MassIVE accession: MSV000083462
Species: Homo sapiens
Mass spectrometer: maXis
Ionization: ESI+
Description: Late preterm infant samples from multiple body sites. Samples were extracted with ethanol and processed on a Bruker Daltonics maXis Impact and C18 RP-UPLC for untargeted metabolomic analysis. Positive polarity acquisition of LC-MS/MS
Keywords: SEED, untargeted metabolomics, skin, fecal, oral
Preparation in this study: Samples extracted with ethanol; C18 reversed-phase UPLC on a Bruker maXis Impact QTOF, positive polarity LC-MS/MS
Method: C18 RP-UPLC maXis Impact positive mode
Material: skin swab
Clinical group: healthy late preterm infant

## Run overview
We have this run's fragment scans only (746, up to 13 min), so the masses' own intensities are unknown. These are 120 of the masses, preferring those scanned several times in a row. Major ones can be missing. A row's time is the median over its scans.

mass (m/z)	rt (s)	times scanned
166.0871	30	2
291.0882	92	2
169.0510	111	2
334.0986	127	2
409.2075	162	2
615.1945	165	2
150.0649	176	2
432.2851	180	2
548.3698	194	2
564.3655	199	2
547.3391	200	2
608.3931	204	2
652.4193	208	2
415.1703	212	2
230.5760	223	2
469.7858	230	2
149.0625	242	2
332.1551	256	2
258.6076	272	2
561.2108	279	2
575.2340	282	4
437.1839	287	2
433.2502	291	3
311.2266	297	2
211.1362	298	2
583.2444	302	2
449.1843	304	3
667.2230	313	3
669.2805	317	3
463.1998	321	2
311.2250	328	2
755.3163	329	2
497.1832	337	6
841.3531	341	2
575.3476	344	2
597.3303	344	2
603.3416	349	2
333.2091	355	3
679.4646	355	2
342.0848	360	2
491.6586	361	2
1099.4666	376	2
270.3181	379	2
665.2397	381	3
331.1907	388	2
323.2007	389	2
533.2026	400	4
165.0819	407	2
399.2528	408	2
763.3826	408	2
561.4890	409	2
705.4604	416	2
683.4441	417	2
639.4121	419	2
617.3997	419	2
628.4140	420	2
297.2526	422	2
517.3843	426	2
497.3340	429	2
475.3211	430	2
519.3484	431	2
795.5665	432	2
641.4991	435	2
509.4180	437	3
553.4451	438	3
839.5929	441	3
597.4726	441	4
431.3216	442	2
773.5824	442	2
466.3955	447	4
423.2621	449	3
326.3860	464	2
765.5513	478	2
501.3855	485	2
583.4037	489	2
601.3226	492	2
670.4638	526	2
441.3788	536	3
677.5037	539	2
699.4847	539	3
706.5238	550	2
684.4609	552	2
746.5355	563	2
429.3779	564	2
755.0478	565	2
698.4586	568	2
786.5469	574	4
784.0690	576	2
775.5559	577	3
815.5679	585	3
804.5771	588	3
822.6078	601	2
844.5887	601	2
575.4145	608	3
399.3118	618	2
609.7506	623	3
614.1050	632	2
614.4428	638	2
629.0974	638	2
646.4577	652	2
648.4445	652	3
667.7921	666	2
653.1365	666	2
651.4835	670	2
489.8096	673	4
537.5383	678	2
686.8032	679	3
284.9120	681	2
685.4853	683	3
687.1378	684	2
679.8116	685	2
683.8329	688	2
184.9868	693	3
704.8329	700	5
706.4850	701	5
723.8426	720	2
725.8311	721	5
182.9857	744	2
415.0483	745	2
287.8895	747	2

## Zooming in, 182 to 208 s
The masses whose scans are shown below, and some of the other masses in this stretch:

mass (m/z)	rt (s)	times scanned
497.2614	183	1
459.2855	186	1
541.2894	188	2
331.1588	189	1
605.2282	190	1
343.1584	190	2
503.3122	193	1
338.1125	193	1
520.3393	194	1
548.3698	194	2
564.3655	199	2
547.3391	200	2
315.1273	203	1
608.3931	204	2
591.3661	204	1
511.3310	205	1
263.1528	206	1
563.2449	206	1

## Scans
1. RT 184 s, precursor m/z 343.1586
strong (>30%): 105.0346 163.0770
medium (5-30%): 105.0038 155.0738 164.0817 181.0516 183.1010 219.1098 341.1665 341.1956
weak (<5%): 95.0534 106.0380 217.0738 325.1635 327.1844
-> Tentatively Di(propylene glycol) dibenzoate, CC(COCC(C)OC(=O)c1ccccc1)OC(=O)c1ccccc1 (C20H22O5, [M+H]+).
Ranked candidates for C20H22O5 [M+H]+: Di(propylene glycol) dibenzoate, CC(COCC(C)OC(=O)c1ccccc1)OC(=O)c1ccccc1 (0.59) | 2-(2-benzoyloxypropoxy)propyl benzoate, CC(COC(=O)c1ccccc1)OCC(C)OC(=O)c1ccccc1 (0.11) | 3-(3-benzoyloxypropoxy)propyl benzoate, O=C(OCCCOCCCOC(=O)c1ccccc1)c1ccccc1 (0.10) | 2-(1-benzoyloxypropan-2-yloxy)propyl benzoate, CC(COC(=O)c1ccccc1)OC(C)COC(=O)c1ccccc1 (0.09) | not listed (0.11)
Assigned peaks: m/z 105.0346 C7H5O+ | m/z 163.0770 C10H11O2+ | m/z 181.0516 C9H9O4+ | m/z 183.1010 C10H15O3+

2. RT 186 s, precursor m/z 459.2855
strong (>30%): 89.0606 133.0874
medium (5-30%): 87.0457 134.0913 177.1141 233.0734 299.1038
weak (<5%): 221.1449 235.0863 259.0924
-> [M+H]+ of C20H42O11, probably decaethylene glycol, OCCOCCOCCOCCOCCOCCOCCOCCOCCOCCO.
Ranked candidates for C20H42O11 [M+H]+: decaethylene glycol, OCCOCCOCCOCCOCCOCCOCCOCCOCCOCCO (0.86) | not listed (0.14)
Assigned peaks: m/z 87.0457 C4H7O2+ | m/z 89.0606 C4H9O2+ (*CCOCCO) | m/z 133.0874 C6H13O3+ (*CCOCCOCCO) | m/z 177.1141 C8H17O4+ (*CCOCCOCCOCCO)

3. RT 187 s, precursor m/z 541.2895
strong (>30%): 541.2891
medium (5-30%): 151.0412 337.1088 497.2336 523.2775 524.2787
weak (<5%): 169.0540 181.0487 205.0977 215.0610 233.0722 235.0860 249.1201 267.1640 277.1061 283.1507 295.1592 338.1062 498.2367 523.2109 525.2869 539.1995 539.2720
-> Losses from the precursor: H2O to 523.2775. Ranked ion formulas (unconfirmed): C25H41N4O9+, score 0.10. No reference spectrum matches.

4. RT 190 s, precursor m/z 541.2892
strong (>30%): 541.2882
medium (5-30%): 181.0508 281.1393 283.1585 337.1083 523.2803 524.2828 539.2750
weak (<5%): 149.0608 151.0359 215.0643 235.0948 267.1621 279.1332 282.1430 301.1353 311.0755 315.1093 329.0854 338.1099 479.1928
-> Best ion formula, uncertain: C25H42N5O6S+. What was isolated is the M+1 isotope of that ion.

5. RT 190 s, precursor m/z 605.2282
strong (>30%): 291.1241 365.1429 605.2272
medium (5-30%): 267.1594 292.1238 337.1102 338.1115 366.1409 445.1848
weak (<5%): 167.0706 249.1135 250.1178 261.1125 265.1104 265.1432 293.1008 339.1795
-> [M+Na]+ of C28H38O13; probably Lyoniresinol 9'-glucoside, COc1cc(C2c3c(cc(OC)c(O)c3OC)CC(CO)C2COC2OC(CO)C(O)C(O)C2O)cc(OC)c1O or a near isomer. Class: Lignan glycosides.
Assigned peaks: m/z 167.0706 C9H11O3+ | m/z 249.1135 C14H17O4+ | m/z 265.1104 C14H17O5+ | m/z 605.2272 C28H38NaO13+ (precursor)

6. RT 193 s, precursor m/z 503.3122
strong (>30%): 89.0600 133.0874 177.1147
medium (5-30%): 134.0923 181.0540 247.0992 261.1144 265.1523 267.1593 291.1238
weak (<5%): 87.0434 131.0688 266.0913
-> [M+H]+ of C22H46O12: undecaethylene glycol, OCCOCCOCCOCCOCCOCCOCCOCCOCCOCCOCCO. Class: Organooxygen compounds.
Ranked candidates for C22H46O12 [M+H]+: undecaethylene glycol, OCCOCCOCCOCCOCCOCCOCCOCCOCCOCCOCCO (0.93) | not listed (0.07)
Assigned peaks: m/z 87.0434 C4H7O2+ | m/z 89.0600 C4H9O2+ (*CCOCCO) | m/z 131.0688 C6H11O3+ | m/z 133.0874 C6H13O3+ (*CCOCCOCCO) | m/z 247.0992 C14H15O4+ | m/z 261.1144 C15H17O4+ | m/z 267.1593 C15H23O4+

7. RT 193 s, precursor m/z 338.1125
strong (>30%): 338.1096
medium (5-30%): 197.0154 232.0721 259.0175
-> Best ion formula, uncertain: C18H18NaO5+. What was isolated is the M+1 isotope of that ion.

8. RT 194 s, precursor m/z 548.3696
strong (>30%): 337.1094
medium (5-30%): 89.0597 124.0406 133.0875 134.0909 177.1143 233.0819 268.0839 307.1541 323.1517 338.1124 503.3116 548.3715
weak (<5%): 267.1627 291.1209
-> Best ion formula, uncertain: C24H54NO12+. A better scan would help confirm this. Some main peaks are unassigned, so the spectrum may be mixed.

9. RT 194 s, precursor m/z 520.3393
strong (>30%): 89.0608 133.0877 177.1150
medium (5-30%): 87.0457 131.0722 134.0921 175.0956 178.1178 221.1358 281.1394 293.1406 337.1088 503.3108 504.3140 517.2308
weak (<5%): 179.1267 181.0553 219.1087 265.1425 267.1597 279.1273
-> Appears at about the same time as scan 6, and the two masses fit one molecule, C22H46O12, as [M+H]+ there and [M+NH4]+ here. The ion is then C22H50NO12+.
Assigned peaks: m/z 87.0457 C4H7O2+ | m/z 89.0608 C4H9O2+ | m/z 131.0722 C6H11O3+ | m/z 133.0877 C6H13O3+ | m/z 175.0956 C8H15O4+ | m/z 179.1267 C8H19O4+ | m/z 265.1425 C15H21O4+ | m/z 267.1597 C15H23O4+ | m/z 281.1394 C15H21O5+ | m/z 503.3108 C22H47O12+ (NH3 lost)

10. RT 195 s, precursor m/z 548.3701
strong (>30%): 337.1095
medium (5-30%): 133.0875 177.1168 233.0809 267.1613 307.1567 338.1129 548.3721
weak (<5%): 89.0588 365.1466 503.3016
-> Best ion formula, uncertain: C24H54NO12+. A better scan would help confirm this. Some main peaks are unassigned, so the spectrum may be mixed.

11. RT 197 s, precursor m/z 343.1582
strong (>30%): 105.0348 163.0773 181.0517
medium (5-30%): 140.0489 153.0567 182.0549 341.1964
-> Best ion formula, uncertain: C20H23O5+.
Ranked candidates for C20H22O5 [M+H]+: Di(propylene glycol) dibenzoate, CC(COCC(C)OC(=O)c1ccccc1)OC(=O)c1ccccc1 (0.13) | 2-(2-benzoyloxypropoxy)propyl benzoate, CC(COC(=O)c1ccccc1)OCC(C)OC(=O)c1ccccc1 (0.07) | not listed (0.80)
Assigned peaks: m/z 105.0348 C7H5O+ | m/z 153.0567 C8H9O3+ | m/z 163.0773 C10H11O2+ | m/z 181.0517 C9H9O4+

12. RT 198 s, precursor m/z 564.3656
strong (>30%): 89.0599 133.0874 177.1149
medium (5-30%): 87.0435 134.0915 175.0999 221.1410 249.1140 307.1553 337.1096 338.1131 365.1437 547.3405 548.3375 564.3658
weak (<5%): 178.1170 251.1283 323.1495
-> Ion formula C24H54NO13+; adduct and structure open. Class: Organooxygen compounds.
Assigned peaks: m/z 87.0435 C4H7O2+ | m/z 89.0599 C4H9O2+ | m/z 133.0874 C6H13O3+ | m/z 249.1140 C14H17O4+ | m/z 251.1283 C14H19O4+ | m/z 307.1553 C17H23O5+ | m/z 564.3658 C24H54NO13+ (precursor)

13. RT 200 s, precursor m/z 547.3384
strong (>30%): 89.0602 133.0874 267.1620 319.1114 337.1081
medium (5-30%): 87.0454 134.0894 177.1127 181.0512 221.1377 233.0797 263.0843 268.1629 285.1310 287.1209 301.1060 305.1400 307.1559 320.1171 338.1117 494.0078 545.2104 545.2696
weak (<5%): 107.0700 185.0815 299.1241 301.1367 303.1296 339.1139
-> Ion formula C24H51O13+; adduct and structure open. Class: Organooxygen compounds. A better scan would help confirm this.
Assigned peaks: m/z 87.0454 C4H7O2+ | m/z 89.0602 C4H9O2+ | m/z 107.0700 C4H11O3+ | m/z 133.0874 C6H13O3+ | m/z 177.1127 C8H17O4+ | m/z 181.0512 C9H9O4+ | m/z 185.0815 C9H13O4+ | m/z 221.1377 C10H21O5+ | m/z 233.0797 C13H13O4+ | m/z 267.1620 C15H23O4+ | m/z 303.1296 C10H23O10+

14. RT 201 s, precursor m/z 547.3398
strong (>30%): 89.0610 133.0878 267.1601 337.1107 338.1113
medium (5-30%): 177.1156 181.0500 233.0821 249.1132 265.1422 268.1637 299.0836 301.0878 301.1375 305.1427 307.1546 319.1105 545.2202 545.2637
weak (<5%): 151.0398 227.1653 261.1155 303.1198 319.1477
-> Ion formula C24H51O13+; adduct and structure open. Some main peaks are unassigned, so the spectrum may be mixed.

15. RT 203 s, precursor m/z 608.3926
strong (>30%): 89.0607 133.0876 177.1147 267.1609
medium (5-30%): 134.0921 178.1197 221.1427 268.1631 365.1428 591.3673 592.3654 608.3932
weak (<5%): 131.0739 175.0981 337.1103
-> Best ion formula, uncertain: C26H58NO14+. A better scan would help confirm this.
Assigned peaks: m/z 89.0607 C4H9O2+ | m/z 133.0876 C6H13O3+ | m/z 175.0981 C8H15O4+ | m/z 267.1609 C15H23O4+ | m/z 608.3932 C26H58NO14+ (precursor)

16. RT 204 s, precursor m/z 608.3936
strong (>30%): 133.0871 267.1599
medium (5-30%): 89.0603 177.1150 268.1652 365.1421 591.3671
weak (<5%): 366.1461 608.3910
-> Best ion formula, uncertain: C26H58NO14+. A better scan would help confirm this.
Assigned peaks: m/z 89.0603 C4H9O2+ | m/z 133.0871 C6H13O3+ | m/z 267.1599 C15H23O4+ | m/z 608.3910 C26H58NO14+ (precursor)

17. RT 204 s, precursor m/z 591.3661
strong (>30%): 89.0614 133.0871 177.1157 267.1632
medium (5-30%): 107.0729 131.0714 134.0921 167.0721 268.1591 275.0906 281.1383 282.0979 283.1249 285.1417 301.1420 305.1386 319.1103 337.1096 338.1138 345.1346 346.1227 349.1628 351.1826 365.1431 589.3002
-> [M+H]+ of C26H54O14, probably HO-PEG13-OH, OCCOCCOCCOCCOCCOCCOCCOCCOCCOCCOCCOCCOCCO. A better scan would help confirm this.
Ranked candidates for C26H54O14 [M+H]+: HO-PEG13-OH, OCCOCCOCCOCCOCCOCCOCCOCCOCCOCCOCCOCCOCCO (0.77) | not listed (0.23)
Assigned peaks: m/z 89.0614 C4H9O2+ (*CCOCCO) | m/z 131.0714 C6H11O3+ | m/z 133.0871 C6H13O3+ (*CCOCCOCCO) | m/z 167.0721 C9H11O3+ | m/z 275.0906 C15H15O5+ | m/z 281.1383 C15H21O5+ | m/z 301.1420 C18H21O4+ | m/z 305.1386 C17H21O5+

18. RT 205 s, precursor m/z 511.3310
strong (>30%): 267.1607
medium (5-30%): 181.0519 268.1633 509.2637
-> Best ion formula, uncertain: C26H48NaO8+. A better scan would help confirm this.
Assigned peaks: m/z 181.0519 C9H9O4+ | m/z 267.1607 C15H23O4+

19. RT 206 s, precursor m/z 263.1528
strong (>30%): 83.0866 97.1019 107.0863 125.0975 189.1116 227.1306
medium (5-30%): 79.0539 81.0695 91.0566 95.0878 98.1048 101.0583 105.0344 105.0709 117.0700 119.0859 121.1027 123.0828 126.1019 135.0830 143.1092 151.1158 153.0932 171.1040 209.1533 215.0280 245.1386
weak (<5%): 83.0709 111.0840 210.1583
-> Losses from the precursor: 2 H2O to 227.1306. Small ions: 121.1027 C9H13+, 107.0863 C8H11+, 97.1019 C7H13+, 83.0866 C6H11+. No formula scored well. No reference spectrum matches.

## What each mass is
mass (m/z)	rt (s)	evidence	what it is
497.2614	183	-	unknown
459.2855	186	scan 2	likely decaethylene glycol, C20H42O11 [M+H]+, usually a lab contaminant
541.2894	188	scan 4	perhaps an isotope peak of C25H42N5O6S+
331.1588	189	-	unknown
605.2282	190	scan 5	likely Lyoniresinol 9'-glucoside or an isomer, C28H38O13 [M+Na]+
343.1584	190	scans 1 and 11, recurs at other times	tentatively Di(propylene glycol) dibenzoate, C20H22O5 [M+H]+, usually a lab contaminant (perhaps background, or a peak's tail)
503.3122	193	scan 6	undecaethylene glycol, C22H46O12 [M+H]+, usually a lab contaminant
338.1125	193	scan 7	perhaps an isotope peak of C18H18NaO5+
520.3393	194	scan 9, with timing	probably [M+NH4]+ of the molecule that gives 503.3122 (undecaethylene glycol), usually a lab contaminant
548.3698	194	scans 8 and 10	tentatively C24H54NO12+ (the spectrum may be mixed)
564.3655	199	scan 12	C24H54NO13+, in a PEG-type series, so probably a contaminant
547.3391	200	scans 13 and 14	probably C24H51O13+, in a PEG-type series, so probably a contaminant
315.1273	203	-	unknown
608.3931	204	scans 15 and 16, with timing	probably [M+NH4]+ of the molecule that gives 591.3661 (likely HO-PEG13-OH), usually a lab contaminant
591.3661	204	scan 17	likely HO-PEG13-OH, C26H54O14 [M+H]+, usually a lab contaminant
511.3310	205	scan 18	tentatively C26H48NaO8+
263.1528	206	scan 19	unknown
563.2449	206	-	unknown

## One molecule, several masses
- At 193 s, 2 masses probably come from one molecule, undecaethylene glycol (C22H46O12), usually a lab contaminant: 503.3122 [M+H]+ and 520.3393 [M+NH4]+.
- At 204 s, 2 masses probably come from one molecule, likely HO-PEG13-OH (C26H54O14), usually a lab contaminant: 591.3661 [M+H]+ and 608.3931 [M+NH4]+.